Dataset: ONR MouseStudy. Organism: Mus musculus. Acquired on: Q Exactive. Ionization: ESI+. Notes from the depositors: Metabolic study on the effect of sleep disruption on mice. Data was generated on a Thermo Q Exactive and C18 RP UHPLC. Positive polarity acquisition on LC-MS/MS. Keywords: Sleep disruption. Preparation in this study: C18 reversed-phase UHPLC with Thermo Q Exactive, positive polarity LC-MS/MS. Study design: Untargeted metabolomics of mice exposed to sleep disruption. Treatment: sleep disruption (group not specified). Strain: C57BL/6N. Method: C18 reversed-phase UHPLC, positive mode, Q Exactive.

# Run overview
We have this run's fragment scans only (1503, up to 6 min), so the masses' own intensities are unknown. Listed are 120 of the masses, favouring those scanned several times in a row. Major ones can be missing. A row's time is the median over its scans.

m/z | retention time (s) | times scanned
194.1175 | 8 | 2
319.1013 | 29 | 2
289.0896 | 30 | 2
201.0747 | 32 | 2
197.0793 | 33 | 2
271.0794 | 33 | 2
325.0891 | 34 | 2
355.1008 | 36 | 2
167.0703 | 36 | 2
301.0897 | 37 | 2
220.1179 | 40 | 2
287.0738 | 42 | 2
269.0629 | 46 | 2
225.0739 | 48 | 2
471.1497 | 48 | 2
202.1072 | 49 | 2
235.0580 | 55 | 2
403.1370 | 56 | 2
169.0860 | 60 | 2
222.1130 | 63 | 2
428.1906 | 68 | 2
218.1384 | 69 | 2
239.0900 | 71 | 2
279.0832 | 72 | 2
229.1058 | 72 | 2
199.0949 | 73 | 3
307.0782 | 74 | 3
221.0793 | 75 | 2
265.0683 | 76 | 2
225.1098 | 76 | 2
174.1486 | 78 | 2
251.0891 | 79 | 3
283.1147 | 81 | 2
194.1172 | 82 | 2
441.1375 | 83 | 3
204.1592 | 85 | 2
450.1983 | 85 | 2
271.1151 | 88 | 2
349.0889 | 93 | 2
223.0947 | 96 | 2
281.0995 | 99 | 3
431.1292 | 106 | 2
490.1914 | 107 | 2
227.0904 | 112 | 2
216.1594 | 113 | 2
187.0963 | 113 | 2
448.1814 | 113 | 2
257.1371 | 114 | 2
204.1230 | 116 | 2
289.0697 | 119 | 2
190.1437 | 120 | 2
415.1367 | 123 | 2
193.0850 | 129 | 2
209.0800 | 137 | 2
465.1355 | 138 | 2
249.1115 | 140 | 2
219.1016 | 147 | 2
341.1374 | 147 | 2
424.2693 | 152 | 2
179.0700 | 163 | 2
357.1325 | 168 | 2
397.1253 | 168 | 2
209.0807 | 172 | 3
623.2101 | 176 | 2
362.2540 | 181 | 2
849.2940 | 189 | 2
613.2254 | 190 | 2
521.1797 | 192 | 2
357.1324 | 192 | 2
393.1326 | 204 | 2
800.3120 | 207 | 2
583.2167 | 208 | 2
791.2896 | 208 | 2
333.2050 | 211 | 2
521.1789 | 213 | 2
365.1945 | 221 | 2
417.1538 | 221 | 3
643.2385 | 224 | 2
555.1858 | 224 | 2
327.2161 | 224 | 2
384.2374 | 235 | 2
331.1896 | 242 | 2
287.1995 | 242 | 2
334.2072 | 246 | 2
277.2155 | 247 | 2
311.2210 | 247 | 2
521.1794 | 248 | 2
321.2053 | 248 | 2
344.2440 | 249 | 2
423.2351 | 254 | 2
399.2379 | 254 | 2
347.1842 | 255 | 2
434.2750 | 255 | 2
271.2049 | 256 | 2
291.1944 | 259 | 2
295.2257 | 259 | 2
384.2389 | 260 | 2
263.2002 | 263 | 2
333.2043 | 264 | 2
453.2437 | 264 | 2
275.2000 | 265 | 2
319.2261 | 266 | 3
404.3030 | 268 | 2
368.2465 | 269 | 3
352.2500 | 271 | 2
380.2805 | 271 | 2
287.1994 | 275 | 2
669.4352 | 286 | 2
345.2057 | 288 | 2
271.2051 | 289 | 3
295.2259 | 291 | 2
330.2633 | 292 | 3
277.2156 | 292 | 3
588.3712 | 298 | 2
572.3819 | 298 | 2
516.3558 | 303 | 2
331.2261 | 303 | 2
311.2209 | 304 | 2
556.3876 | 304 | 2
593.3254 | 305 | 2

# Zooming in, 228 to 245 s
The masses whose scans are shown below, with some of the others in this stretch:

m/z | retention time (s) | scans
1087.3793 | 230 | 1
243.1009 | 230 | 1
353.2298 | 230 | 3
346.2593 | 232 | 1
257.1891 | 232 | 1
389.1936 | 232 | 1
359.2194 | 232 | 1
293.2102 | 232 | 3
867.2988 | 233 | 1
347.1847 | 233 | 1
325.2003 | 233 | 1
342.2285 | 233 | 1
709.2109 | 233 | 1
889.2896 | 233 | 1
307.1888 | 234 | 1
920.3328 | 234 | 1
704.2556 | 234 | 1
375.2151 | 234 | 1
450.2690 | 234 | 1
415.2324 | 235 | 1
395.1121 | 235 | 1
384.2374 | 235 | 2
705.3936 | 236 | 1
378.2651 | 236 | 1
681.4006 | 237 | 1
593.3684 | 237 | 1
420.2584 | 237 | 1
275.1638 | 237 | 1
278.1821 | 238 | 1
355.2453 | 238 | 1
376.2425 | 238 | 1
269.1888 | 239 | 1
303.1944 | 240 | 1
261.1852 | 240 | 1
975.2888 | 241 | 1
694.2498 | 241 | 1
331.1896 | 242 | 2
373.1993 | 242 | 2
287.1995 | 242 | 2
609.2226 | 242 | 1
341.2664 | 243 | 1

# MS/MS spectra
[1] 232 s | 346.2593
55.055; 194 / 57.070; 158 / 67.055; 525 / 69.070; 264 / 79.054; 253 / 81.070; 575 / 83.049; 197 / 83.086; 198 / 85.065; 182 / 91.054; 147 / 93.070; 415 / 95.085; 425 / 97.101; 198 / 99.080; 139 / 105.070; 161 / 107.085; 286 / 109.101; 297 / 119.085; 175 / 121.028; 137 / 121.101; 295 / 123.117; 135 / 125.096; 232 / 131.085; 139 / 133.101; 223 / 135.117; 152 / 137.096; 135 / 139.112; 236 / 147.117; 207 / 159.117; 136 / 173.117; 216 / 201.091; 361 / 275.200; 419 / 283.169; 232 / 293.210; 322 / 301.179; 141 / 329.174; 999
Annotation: C18H36NO5+; most likely C18H32O5 as [M+NH4]+. No structure assigned. This scan alone may not settle the call. Confidence 0.87.
Fragment ions: m/z 55.055 C4H7+ | m/z 57.070 C4H9+ | m/z 67.055 C5H7+ | m/z 69.070 C5H9+ | m/z 79.054 C6H7+ | m/z 81.070 C6H9+ | m/z 83.049 C5H7O+ | m/z 83.086 C6H11+ | m/z 85.065 C5H9O+ | m/z 91.054 C7H7+ | m/z 93.070 C7H9+ | m/z 95.085 C7H11+ | m/z 97.101 C7H13+ | m/z 99.080 C6H11O+ | m/z 105.070 C8H9+ | m/z 107.085 C8H11+ | m/z 109.101 C8H13+ | m/z 119.085 C9H11+ | m/z 121.028 C7H5O2+ | m/z 121.101 C9H13+ | m/z 123.117 C9H15+ | m/z 125.096 C8H13O+ | m/z 131.085 C10H11+ | m/z 133.101 C10H13+ | m/z 135.117 C10H15+ | m/z 137.096 C9H13O+ | m/z 139.112 C9H15O+ | m/z 147.117 C11H15+ | m/z 159.117 C12H15+ | m/z 173.117 C9H17O3+ | m/z 275.200 C18H27O2+ | m/z 293.210 C18H29O3+

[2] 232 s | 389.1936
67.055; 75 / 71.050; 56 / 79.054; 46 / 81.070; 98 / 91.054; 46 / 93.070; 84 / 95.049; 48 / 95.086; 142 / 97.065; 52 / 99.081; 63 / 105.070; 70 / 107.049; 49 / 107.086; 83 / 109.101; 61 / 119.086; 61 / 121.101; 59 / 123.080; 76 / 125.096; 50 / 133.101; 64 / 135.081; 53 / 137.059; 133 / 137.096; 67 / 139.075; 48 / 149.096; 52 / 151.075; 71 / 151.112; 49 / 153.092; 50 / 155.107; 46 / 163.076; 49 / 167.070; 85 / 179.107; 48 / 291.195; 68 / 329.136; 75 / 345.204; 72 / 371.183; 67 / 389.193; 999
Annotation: C20H30NaO6+; most likely C20H30O6 as [M+Na]+. No structure assigned. Another ion of the same compound would help confirm this. Confidence 0.79.
Fragment ions: m/z 67.055 C5H7+ | m/z 71.050 C4H7O+ | m/z 79.054 C6H7+ | m/z 81.070 C6H9+ | m/z 91.054 C7H7+ | m/z 93.070 C7H9+ | m/z 95.049 C6H7O+ | m/z 95.086 C7H11+ | m/z 97.065 C6H9O+ | m/z 99.081 C6H11O+ | m/z 105.070 C8H9+ | m/z 107.049 C7H7O+ | m/z 107.086 C8H11+ | m/z 109.101 C8H13+ | m/z 119.086 C9H11+ | m/z 121.101 C9H13+ | m/z 123.080 C8H11O+ | m/z 125.096 C8H13O+ | m/z 133.101 C10H13+ | m/z 135.081 C9H11O+ | m/z 137.059 C8H9O2+ | m/z 137.096 C9H13O+ | m/z 139.075 C8H11O2+ | m/z 149.096 C10H13O+ | m/z 151.075 C9H11O2+ | m/z 151.112 C10H15O+ | m/z 153.092 C9H13O2+ | m/z 155.107 C9H15O2+ | m/z 163.076 C10H11O2+ | m/z 167.070 C9H11O3+ | m/z 179.107 C11H15O2+ | m/z 329.136 C17H22NaO5+ | m/z 345.204 C19H30NaO4+ | m/z 371.183 C20H28NaO5+ | m/z 389.193 precursor

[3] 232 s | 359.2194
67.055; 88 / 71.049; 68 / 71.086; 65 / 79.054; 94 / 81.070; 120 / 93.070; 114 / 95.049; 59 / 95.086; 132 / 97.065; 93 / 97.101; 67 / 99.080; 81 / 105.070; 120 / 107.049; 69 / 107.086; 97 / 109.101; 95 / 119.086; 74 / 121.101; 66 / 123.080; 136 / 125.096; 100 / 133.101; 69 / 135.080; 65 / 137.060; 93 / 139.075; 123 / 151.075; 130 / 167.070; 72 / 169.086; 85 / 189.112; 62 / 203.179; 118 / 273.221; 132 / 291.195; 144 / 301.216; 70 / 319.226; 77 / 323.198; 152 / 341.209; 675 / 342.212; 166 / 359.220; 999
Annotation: C20H32NaO4+; most likely C20H32O4 as [M+Na]+. No structure assigned. This scan alone may not settle the call. Confidence 0.71.
Fragment ions: m/z 67.055 C5H7+ | m/z 71.049 C4H7O+ | m/z 71.086 C5H11+ | m/z 79.054 C6H7+ | m/z 81.070 C6H9+ | m/z 93.070 C7H9+ | m/z 95.049 C6H7O+ | m/z 95.086 C7H11+ | m/z 97.065 C6H9O+ | m/z 97.101 C7H13+ | m/z 99.080 C6H11O+ | m/z 105.070 C8H9+ | m/z 107.049 C7H7O+ | m/z 107.086 C8H11+ | m/z 109.101 C8H13+ | m/z 119.086 C9H11+ | m/z 121.101 C9H13+ | m/z 123.080 C8H11O+ | m/z 125.096 C8H13O+ | m/z 133.101 C10H13+ | m/z 135.080 C9H11O+ | m/z 137.060 C8H9O2+ | m/z 139.075 C8H11O2+ | m/z 151.075 C9H11O2+ | m/z 167.070 C9H11O3+ | m/z 169.086 C9H13O3+ | m/z 189.112 C9H17O4+ | m/z 203.179 C15H23+ | m/z 273.221 C19H29O+ | m/z 341.209 C20H30NaO3+ | m/z 359.220 precursor

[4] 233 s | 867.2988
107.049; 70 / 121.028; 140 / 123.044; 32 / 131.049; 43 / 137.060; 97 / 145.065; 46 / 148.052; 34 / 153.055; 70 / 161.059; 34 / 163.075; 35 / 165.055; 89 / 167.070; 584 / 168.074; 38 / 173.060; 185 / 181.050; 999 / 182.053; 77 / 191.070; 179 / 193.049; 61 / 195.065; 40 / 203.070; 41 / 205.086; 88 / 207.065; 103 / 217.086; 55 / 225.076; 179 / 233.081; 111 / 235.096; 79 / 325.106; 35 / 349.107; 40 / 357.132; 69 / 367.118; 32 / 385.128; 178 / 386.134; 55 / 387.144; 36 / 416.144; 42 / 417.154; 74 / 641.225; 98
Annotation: C44H51O18+; most likely C44H50O18 as [M+H]+. No structure assigned. Confidence 0.83.
Fragment ions: m/z 107.049 C7H7O+ | m/z 121.028 C7H5O2+ | m/z 131.049 C9H7O+ | m/z 137.060 C8H9O2+ | m/z 145.065 C10H9O+ | m/z 153.055 C8H9O3+ | m/z 165.055 C9H9O3+ | m/z 167.070 C9H11O3+ | m/z 173.060 C11H9O2+ | m/z 181.050 C9H9O4+ | m/z 191.070 C11H11O3+ | m/z 193.049 C10H9O4+ | m/z 203.070 C12H11O3+ | m/z 205.086 C12H13O3+ | m/z 207.065 C11H11O4+ | m/z 217.086 C13H13O3+ | m/z 225.076 C11H13O5+ | m/z 233.081 C13H13O4+ | m/z 235.096 C13H15O4+ | m/z 349.107 C21H17O5+ | m/z 357.132 C20H21O6+ | m/z 385.128 C21H21O7+ | m/z 417.154 C22H25O8+
Structure candidates for C44H50O18 [M+H]+, most likely first: 0.13 COc1cc(C(=O)C(CO)Oc2c(OC)cc(C3OCC4C(c5cc(OC)c(OC(CO)C(=O)c6cc(OC)c(O)c(OC)c6)c(OC)c5)OCC34)cc2OC)cc(OC)c1O (in silico) | 0.87 not listed

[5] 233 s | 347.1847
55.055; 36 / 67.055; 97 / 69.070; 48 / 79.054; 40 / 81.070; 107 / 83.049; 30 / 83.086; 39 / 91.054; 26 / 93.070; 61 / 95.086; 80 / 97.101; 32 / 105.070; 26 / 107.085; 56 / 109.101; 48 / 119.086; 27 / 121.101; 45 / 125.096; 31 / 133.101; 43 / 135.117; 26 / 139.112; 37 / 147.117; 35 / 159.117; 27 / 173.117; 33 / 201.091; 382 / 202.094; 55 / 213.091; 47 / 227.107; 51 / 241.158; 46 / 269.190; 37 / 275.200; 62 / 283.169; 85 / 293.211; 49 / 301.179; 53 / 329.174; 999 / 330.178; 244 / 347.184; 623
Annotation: The ion is C20H27O5+. Confidence 1.00. Likely class: Prenol lipids.
Fragment ions: m/z 67.055 C5H7+ | m/z 69.070 C5H9+ | m/z 79.054 C6H7+ | m/z 81.070 C6H9+ | m/z 93.070 C7H9+ | m/z 95.086 C7H11+ | m/z 107.085 C8H11+ | m/z 109.101 C8H13+ | m/z 121.101 C9H13+ | m/z 133.101 C10H13+ | m/z 201.091 C13H13O2+ | m/z 213.091 C14H13O2+ | m/z 227.107 C15H15O2+ | m/z 241.158 C17H21O+ | m/z 275.200 C18H27O2+ | m/z 283.169 C19H23O2+ | m/z 301.179 C19H25O3+ | m/z 329.174 C20H25O4+ | m/z 347.184 precursor

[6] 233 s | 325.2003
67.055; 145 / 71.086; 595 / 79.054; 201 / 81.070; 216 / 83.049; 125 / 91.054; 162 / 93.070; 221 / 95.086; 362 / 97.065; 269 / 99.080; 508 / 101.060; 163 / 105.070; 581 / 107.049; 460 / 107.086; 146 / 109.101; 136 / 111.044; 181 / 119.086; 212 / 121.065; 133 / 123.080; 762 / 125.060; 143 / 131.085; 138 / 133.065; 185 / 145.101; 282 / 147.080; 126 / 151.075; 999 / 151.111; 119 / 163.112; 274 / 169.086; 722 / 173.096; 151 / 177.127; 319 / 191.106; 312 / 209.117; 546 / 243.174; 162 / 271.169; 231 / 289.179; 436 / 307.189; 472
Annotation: The ion is C18H29O5+. Confidence 1.00.
Fragment ions: m/z 67.055 C5H7+ | m/z 71.086 C5H11+ | m/z 79.054 C6H7+ | m/z 81.070 C6H9+ | m/z 83.049 C5H7O+ | m/z 91.054 C7H7+ | m/z 93.070 C7H9+ | m/z 95.086 C7H11+ | m/z 97.065 C6H9O+ | m/z 99.080 C6H11O+ | m/z 101.060 C5H9O2+ | m/z 105.070 C8H9+ | m/z 107.049 C7H7O+ | m/z 107.086 C8H11+ | m/z 109.101 C8H13+ | m/z 111.044 C6H7O2+ | m/z 119.086 C9H11+ | m/z 121.065 C8H9O+ | m/z 123.080 C8H11O+ | m/z 125.060 C7H9O2+ | m/z 131.085 C10H11+ | m/z 133.065 C9H9O+ | m/z 145.101 C11H13+ | m/z 147.080 C10H11O+ | m/z 151.075 C9H11O2+ | m/z 151.111 C10H15O+ | m/z 163.112 C11H15O+ | m/z 169.086 C9H13O3+ | m/z 173.096 C12H13O+ | m/z 177.127 C12H17O+ | m/z 191.106 C12H15O2+ | m/z 209.117 C12H17O3+ | m/z 243.174 C17H23O+ | m/z 271.169 C18H23O2+ | m/z 289.179 C18H25O3+ | m/z 307.189 C18H27O4+

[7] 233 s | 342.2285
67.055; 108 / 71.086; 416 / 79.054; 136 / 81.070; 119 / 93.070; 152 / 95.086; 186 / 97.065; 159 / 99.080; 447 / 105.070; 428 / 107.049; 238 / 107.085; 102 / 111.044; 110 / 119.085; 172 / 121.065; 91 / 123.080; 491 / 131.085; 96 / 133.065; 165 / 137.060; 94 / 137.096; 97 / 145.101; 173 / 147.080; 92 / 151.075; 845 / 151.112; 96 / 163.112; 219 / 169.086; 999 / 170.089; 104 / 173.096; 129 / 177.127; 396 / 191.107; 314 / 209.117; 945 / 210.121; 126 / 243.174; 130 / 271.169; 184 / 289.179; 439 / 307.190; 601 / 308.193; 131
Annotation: C18H32NO5+; most likely C18H28O5 as [M+NH4]+. No structure assigned. Confidence 0.98.
Fragment ions: m/z 67.055 C5H7+ | m/z 71.086 C5H11+ | m/z 79.054 C6H7+ | m/z 81.070 C6H9+ | m/z 93.070 C7H9+ | m/z 95.086 C7H11+ | m/z 97.065 C6H9O+ | m/z 99.080 C6H11O+ | m/z 105.070 C8H9+ | m/z 107.049 C7H7O+ | m/z 107.085 C8H11+ | m/z 111.044 C6H7O2+ | m/z 119.085 C9H11+ | m/z 121.065 C8H9O+ | m/z 123.080 C8H11O+ | m/z 131.085 C10H11+ | m/z 133.065 C9H9O+ | m/z 137.060 C8H9O2+ | m/z 137.096 C9H13O+ | m/z 145.101 C11H13+ | m/z 147.080 C10H11O+ | m/z 151.075 C9H11O2+ | m/z 151.112 C10H15O+ | m/z 163.112 C11H15O+ | m/z 169.086 C9H13O3+ | m/z 173.096 C12H13O+ | m/z 177.127 C12H17O+ | m/z 209.117 C12H17O3+ | m/z 243.174 C17H23O+ | m/z 271.169 C18H23O2+ | m/z 289.179 C18H25O3+ | m/z 307.190 C18H27O4+

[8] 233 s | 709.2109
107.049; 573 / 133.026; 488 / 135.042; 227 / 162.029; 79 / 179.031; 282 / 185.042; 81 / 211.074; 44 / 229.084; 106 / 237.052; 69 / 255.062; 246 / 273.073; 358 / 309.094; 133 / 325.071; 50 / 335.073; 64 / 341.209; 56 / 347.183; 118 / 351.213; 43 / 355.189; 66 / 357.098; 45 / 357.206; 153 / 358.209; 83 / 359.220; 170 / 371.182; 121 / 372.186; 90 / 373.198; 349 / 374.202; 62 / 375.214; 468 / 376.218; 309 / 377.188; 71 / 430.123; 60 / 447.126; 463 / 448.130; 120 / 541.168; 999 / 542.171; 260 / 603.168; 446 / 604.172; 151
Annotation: Ion formula probably C36H37O15+. Confidence 0.57.
Fragment ions: m/z 107.049 C7H7O+ | m/z 325.071 C18H13O6+ | m/z 341.209 C22H29O3+ | m/z 347.183 C20H27O5+ | m/z 351.213 C27H27+ | m/z 355.189 C22H27O4+ | m/z 357.098 C19H17O7+ | m/z 357.206 C22H29O4+ | m/z 373.198 C22H29O5+ | m/z 376.218 C29H28+• | m/z 377.188 C28H25O+ | m/z 447.126 C22H23O10+ | m/z 603.168 C29H31O14+

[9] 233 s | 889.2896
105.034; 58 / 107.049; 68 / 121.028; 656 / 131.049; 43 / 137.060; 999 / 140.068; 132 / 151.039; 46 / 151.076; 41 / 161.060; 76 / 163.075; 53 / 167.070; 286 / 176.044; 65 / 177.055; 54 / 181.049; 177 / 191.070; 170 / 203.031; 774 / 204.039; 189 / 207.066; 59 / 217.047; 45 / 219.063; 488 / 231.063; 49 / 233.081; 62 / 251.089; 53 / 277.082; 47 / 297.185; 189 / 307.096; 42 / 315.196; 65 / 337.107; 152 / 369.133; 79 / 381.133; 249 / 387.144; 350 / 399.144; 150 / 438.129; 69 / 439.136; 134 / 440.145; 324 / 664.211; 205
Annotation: C44H50NaO18+; most likely C44H50O18 as [M+Na]+. No structure assigned. Another ion of the same compound would help confirm this. Confidence 0.78.
Fragment ions: m/z 105.034 C7H5O+ | m/z 107.049 C7H7O+ | m/z 121.028 C7H5O2+ | m/z 131.049 C9H7O+ | m/z 137.060 C8H9O2+ | m/z 151.039 C8H7O3+ | m/z 151.076 C9H11O2+ | m/z 161.060 C10H9O2+ | m/z 163.075 C10H11O2+ | m/z 167.070 C9H11O3+ | m/z 177.055 C10H9O3+ | m/z 181.049 C9H9O4+ | m/z 191.070 C11H11O3+ | m/z 203.031 C9H8NaO4+ | m/z 204.039 C9H9NaO4+• | m/z 207.066 C11H11O4+ | m/z 217.047 C10H10NaO4+ | m/z 219.063 C10H12NaO4+ | m/z 231.063 C11H12NaO4+ | m/z 233.081 C13H13O4+ | m/z 251.089 C11H16NaO5+ | m/z 277.082 C16H14NaO3+ | m/z 297.185 C20H25O2+ | m/z 315.196 C20H27O3+ | m/z 369.133 C21H21O6+ | m/z 399.144 C22H23O7+

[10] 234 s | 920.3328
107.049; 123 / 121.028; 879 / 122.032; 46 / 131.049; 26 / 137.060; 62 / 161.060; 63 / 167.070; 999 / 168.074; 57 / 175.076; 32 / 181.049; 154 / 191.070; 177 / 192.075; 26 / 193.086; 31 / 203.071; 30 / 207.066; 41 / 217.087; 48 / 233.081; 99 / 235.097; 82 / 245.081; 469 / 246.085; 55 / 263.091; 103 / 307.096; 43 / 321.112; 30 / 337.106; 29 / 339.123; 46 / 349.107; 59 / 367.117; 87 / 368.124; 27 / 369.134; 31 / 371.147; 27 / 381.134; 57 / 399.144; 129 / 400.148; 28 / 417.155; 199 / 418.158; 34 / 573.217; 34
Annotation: C47H54NO18+; most likely C47H50O18 as [M+NH4]+. No structure assigned. Confidence 0.77.
Fragment ions: m/z 107.049 C7H7O+ | m/z 121.028 C7H5O2+ | m/z 137.060 C8H9O2+ | m/z 161.060 C10H9O2+ | m/z 167.070 C9H11O3+ | m/z 181.049 C9H9O4+ | m/z 191.070 C11H11O3+ | m/z 207.066 C11H11O4+ | m/z 217.087 C13H13O3+ | m/z 233.081 C13H13O4+ | m/z 235.097 C13H15O4+ | m/z 245.081 C14H13O4+ | m/z 263.091 C14H15O5+ | m/z 307.096 C19H15O4+ | m/z 339.123 C20H19O5+ | m/z 349.107 C21H17O5+ | m/z 367.117 C21H19O6+ | m/z 381.134 C22H21O6+ | m/z 399.144 C22H23O7+ | m/z 417.155 C22H25O8+

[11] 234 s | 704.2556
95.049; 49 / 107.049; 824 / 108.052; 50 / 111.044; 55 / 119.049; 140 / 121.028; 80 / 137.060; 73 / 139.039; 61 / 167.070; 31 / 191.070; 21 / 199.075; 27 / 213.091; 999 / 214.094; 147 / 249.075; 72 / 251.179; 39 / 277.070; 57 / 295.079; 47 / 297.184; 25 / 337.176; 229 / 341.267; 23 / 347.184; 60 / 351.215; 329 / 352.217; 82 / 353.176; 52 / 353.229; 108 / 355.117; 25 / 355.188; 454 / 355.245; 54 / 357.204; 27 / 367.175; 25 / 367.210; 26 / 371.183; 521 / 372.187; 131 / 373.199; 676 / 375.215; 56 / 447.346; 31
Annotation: Formula candidates: C38H39N3NaO9+, score 0.13. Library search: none.

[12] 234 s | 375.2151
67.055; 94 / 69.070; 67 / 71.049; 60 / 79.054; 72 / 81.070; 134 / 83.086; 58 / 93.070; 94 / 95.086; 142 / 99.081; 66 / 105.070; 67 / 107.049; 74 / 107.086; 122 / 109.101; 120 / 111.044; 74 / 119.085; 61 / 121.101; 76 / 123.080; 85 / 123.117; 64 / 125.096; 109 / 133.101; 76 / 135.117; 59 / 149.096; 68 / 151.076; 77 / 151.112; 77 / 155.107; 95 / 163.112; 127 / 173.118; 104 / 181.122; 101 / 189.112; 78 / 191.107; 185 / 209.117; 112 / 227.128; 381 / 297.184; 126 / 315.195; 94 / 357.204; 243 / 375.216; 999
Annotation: The ion is C22H31O5+. Confidence 1.00.
Fragment ions: m/z 67.055 C5H7+ | m/z 69.070 C5H9+ | m/z 71.049 C4H7O+ | m/z 79.054 C6H7+ | m/z 81.070 C6H9+ | m/z 83.086 C6H11+ | m/z 93.070 C7H9+ | m/z 95.086 C7H11+ | m/z 99.081 C6H11O+ | m/z 105.070 C8H9+ | m/z 107.049 C7H7O+ | m/z 107.086 C8H11+ | m/z 109.101 C8H13+ | m/z 111.044 C6H7O2+ | m/z 119.085 C9H11+ | m/z 121.101 C9H13+ | m/z 123.080 C8H11O+ | m/z 123.117 C9H15+ | m/z 125.096 C8H13O+ | m/z 133.101 C10H13+ | m/z 135.117 C10H15+ | m/z 149.096 C10H13O+ | m/z 151.076 C9H11O2+ | m/z 151.112 C10H15O+ | m/z 155.107 C9H15O2+ | m/z 163.112 C11H15O+ | m/z 173.118 C9H17O3+ | m/z 181.122 C11H17O2+ | m/z 189.112 C9H17O4+ | m/z 191.107 C12H15O2+ | m/z 209.117 C12H17O3+ | m/z 227.128 C12H19O4+ | m/z 297.184 C20H25O2+ | m/z 315.195 C20H27O3+ | m/z 357.204 C22H29O4+ | m/z 375.216 precursor

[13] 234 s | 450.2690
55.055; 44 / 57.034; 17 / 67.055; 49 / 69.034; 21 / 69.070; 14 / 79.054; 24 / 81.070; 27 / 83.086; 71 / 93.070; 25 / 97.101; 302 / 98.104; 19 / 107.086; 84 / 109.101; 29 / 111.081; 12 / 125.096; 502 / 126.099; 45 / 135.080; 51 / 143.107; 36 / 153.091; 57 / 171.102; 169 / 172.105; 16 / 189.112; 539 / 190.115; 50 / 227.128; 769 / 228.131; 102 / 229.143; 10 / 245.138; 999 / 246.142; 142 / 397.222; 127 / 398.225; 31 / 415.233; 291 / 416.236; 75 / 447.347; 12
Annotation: Ion formula probably C21H40NO9+.
Fragment ions: m/z 55.055 C4H7+ | m/z 67.055 C5H7+ | m/z 83.086 C6H11+ | m/z 97.101 C7H13+ | m/z 107.086 C8H11+ | m/z 125.096 C8H13O+ | m/z 135.080 C9H11O+ | m/z 153.091 C9H13O2+ | m/z 171.102 C9H15O3+ | m/z 189.112 C9H17O4+ | m/z 227.128 C12H19O4+ | m/z 245.138 C12H21O5+ | m/z 397.222 C21H33O7+ | m/z 415.233 C21H35O8+

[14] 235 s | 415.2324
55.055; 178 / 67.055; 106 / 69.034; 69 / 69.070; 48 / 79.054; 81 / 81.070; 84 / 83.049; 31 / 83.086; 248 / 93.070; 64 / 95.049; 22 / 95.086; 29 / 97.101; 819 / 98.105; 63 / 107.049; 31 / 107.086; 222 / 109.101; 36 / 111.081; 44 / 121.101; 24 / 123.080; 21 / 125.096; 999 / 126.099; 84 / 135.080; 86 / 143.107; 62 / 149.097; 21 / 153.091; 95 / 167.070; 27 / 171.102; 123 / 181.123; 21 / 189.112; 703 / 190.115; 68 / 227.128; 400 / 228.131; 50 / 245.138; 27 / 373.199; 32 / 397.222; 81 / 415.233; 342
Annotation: The ion is C21H35O8+. Confidence 0.94.
Fragment ions: m/z 55.055 C4H7+ | m/z 67.055 C5H7+ | m/z 69.034 C4H5O+ | m/z 69.070 C5H9+ | m/z 79.054 C6H7+ | m/z 81.070 C6H9+ | m/z 83.086 C6H11+ | m/z 93.070 C7H9+ | m/z 97.101 C7H13+ | m/z 107.086 C8H11+ | m/z 111.081 C7H11O+ | m/z 125.096 C8H13O+ | m/z 135.080 C9H11O+ | m/z 143.107 C8H15O2+ | m/z 153.091 C9H13O2+ | m/z 171.102 C9H15O3+ | m/z 189.112 C9H17O4+ | m/z 227.128 C12H19O4+ | m/z 397.222 C21H33O7+ | m/z 415.233 precursor

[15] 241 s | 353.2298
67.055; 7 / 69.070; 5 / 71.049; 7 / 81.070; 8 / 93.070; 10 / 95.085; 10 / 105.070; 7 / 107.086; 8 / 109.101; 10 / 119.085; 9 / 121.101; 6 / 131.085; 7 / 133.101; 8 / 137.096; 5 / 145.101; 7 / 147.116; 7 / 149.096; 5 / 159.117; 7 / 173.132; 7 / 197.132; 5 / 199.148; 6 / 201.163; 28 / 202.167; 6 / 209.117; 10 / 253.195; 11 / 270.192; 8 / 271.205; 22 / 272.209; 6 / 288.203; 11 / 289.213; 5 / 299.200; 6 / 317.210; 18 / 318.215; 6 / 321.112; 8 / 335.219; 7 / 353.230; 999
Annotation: Tentatively the lipid FA 18:1;O3 (C18H34O5, [M+Na]+). This scan alone may not settle the call. Confidence 0.53.
Fragment ions: m/z 67.055 C5H7+ | m/z 69.070 C5H9+ | m/z 71.049 C4H7O+ | m/z 81.070 C6H9+ | m/z 93.070 C7H9+ | m/z 95.085 C7H11+ | m/z 105.070 C8H9+ | m/z 107.086 C8H11+ | m/z 109.101 C8H13+ | m/z 119.085 C9H11+ | m/z 121.101 C9H13+ | m/z 131.085 C10H11+ | m/z 133.101 C10H13+ | m/z 137.096 C9H13O+ | m/z 145.101 C11H13+ | m/z 147.116 C11H15+ | m/z 149.096 C10H13O+ | m/z 159.117 C12H15+ | m/z 173.132 C13H17+ | m/z 197.132 C15H17+ | m/z 199.148 C15H19+ | m/z 201.163 C15H21+ | m/z 289.213 C17H30NaO2+ | m/z 335.219 C18H32NaO4+ | m/z 353.230 precursor

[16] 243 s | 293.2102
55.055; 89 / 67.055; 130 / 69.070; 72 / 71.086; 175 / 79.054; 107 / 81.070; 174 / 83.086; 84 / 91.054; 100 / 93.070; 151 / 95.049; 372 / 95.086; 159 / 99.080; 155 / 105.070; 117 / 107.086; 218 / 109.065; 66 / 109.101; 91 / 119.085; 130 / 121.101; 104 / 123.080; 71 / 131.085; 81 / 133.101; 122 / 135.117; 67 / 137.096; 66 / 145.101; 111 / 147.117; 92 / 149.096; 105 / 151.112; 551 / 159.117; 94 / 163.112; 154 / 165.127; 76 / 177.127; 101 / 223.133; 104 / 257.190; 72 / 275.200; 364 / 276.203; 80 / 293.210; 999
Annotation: The ion is C18H29O3+. Confidence 1.00.
Fragment ions: m/z 55.055 C4H7+ | m/z 67.055 C5H7+ | m/z 69.070 C5H9+ | m/z 71.086 C5H11+ | m/z 79.054 C6H7+ | m/z 81.070 C6H9+ | m/z 83.086 C6H11+ | m/z 91.054 C7H7+ | m/z 93.070 C7H9+ | m/z 95.049 C6H7O+ | m/z 95.086 C7H11+ | m/z 99.080 C6H11O+ | m/z 105.070 C8H9+ | m/z 107.086 C8H11+ | m/z 109.065 C7H9O+ | m/z 109.101 C8H13+ | m/z 119.085 C9H11+ | m/z 121.101 C9H13+ | m/z 123.080 C8H11O+ | m/z 131.085 C10H11+ | m/z 133.101 C10H13+ | m/z 135.117 C10H15+ | m/z 137.096 C9H13O+ | m/z 145.101 C11H13+ | m/z 147.117 C11H15+ | m/z 149.096 C10H13O+ | m/z 151.112 C10H15O+ | m/z 159.117 C12H15+ | m/z 163.112 C11H15O+ | m/z 165.127 C11H17O+ | m/z 177.127 C12H17O+ | m/z 223.133 C13H19O3+ | m/z 257.190 C18H25O+ | m/z 275.200 C18H27O2+ | m/z 293.210 precursor

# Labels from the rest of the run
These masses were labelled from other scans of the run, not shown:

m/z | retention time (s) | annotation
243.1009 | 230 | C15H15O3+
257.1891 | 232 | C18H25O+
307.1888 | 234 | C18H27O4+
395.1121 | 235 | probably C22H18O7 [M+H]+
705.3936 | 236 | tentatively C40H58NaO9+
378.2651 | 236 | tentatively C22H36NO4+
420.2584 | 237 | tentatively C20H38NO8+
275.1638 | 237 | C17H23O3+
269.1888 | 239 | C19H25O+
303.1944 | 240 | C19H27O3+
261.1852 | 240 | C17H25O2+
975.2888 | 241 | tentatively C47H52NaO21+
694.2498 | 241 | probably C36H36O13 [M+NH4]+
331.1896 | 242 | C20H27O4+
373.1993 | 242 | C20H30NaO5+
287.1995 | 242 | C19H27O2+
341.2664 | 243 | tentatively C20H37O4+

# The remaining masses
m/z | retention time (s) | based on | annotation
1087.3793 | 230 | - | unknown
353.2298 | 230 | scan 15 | tentatively FA 18:1;O3, C18H34O5 [M+Na]+
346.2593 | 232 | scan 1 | probably C18H32O5 [M+NH4]+
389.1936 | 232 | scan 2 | probably C20H30O6 [M+Na]+
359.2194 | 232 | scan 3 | probably C20H32O4 [M+Na]+
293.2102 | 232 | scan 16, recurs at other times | C18H29O3+ (perhaps background, or a peak's tail)
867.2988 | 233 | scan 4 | probably C44H50O18 [M+H]+
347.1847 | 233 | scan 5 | C20H27O5+
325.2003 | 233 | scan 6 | C18H29O5+
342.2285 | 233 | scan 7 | probably C18H28O5 [M+NH4]+
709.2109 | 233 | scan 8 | tentatively C36H37O15+
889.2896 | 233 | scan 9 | probably C44H50O18 [M+Na]+
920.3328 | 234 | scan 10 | probably C47H50O18 [M+NH4]+
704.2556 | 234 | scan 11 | unknown
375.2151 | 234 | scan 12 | C22H31O5+
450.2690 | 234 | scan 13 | tentatively C21H40NO9+
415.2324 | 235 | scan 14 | C21H35O8+
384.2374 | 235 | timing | probably [M+NH4]+ of the molecule that gives 389.1936 (C20H30O6)
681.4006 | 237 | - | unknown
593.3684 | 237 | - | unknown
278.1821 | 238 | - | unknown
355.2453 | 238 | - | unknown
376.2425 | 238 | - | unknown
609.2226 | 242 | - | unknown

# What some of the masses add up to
- At 232 s, 2 masses probably come from one molecule, C20H30O6: 389.1936 [M+Na]+ and 384.2374 [M+NH4]+.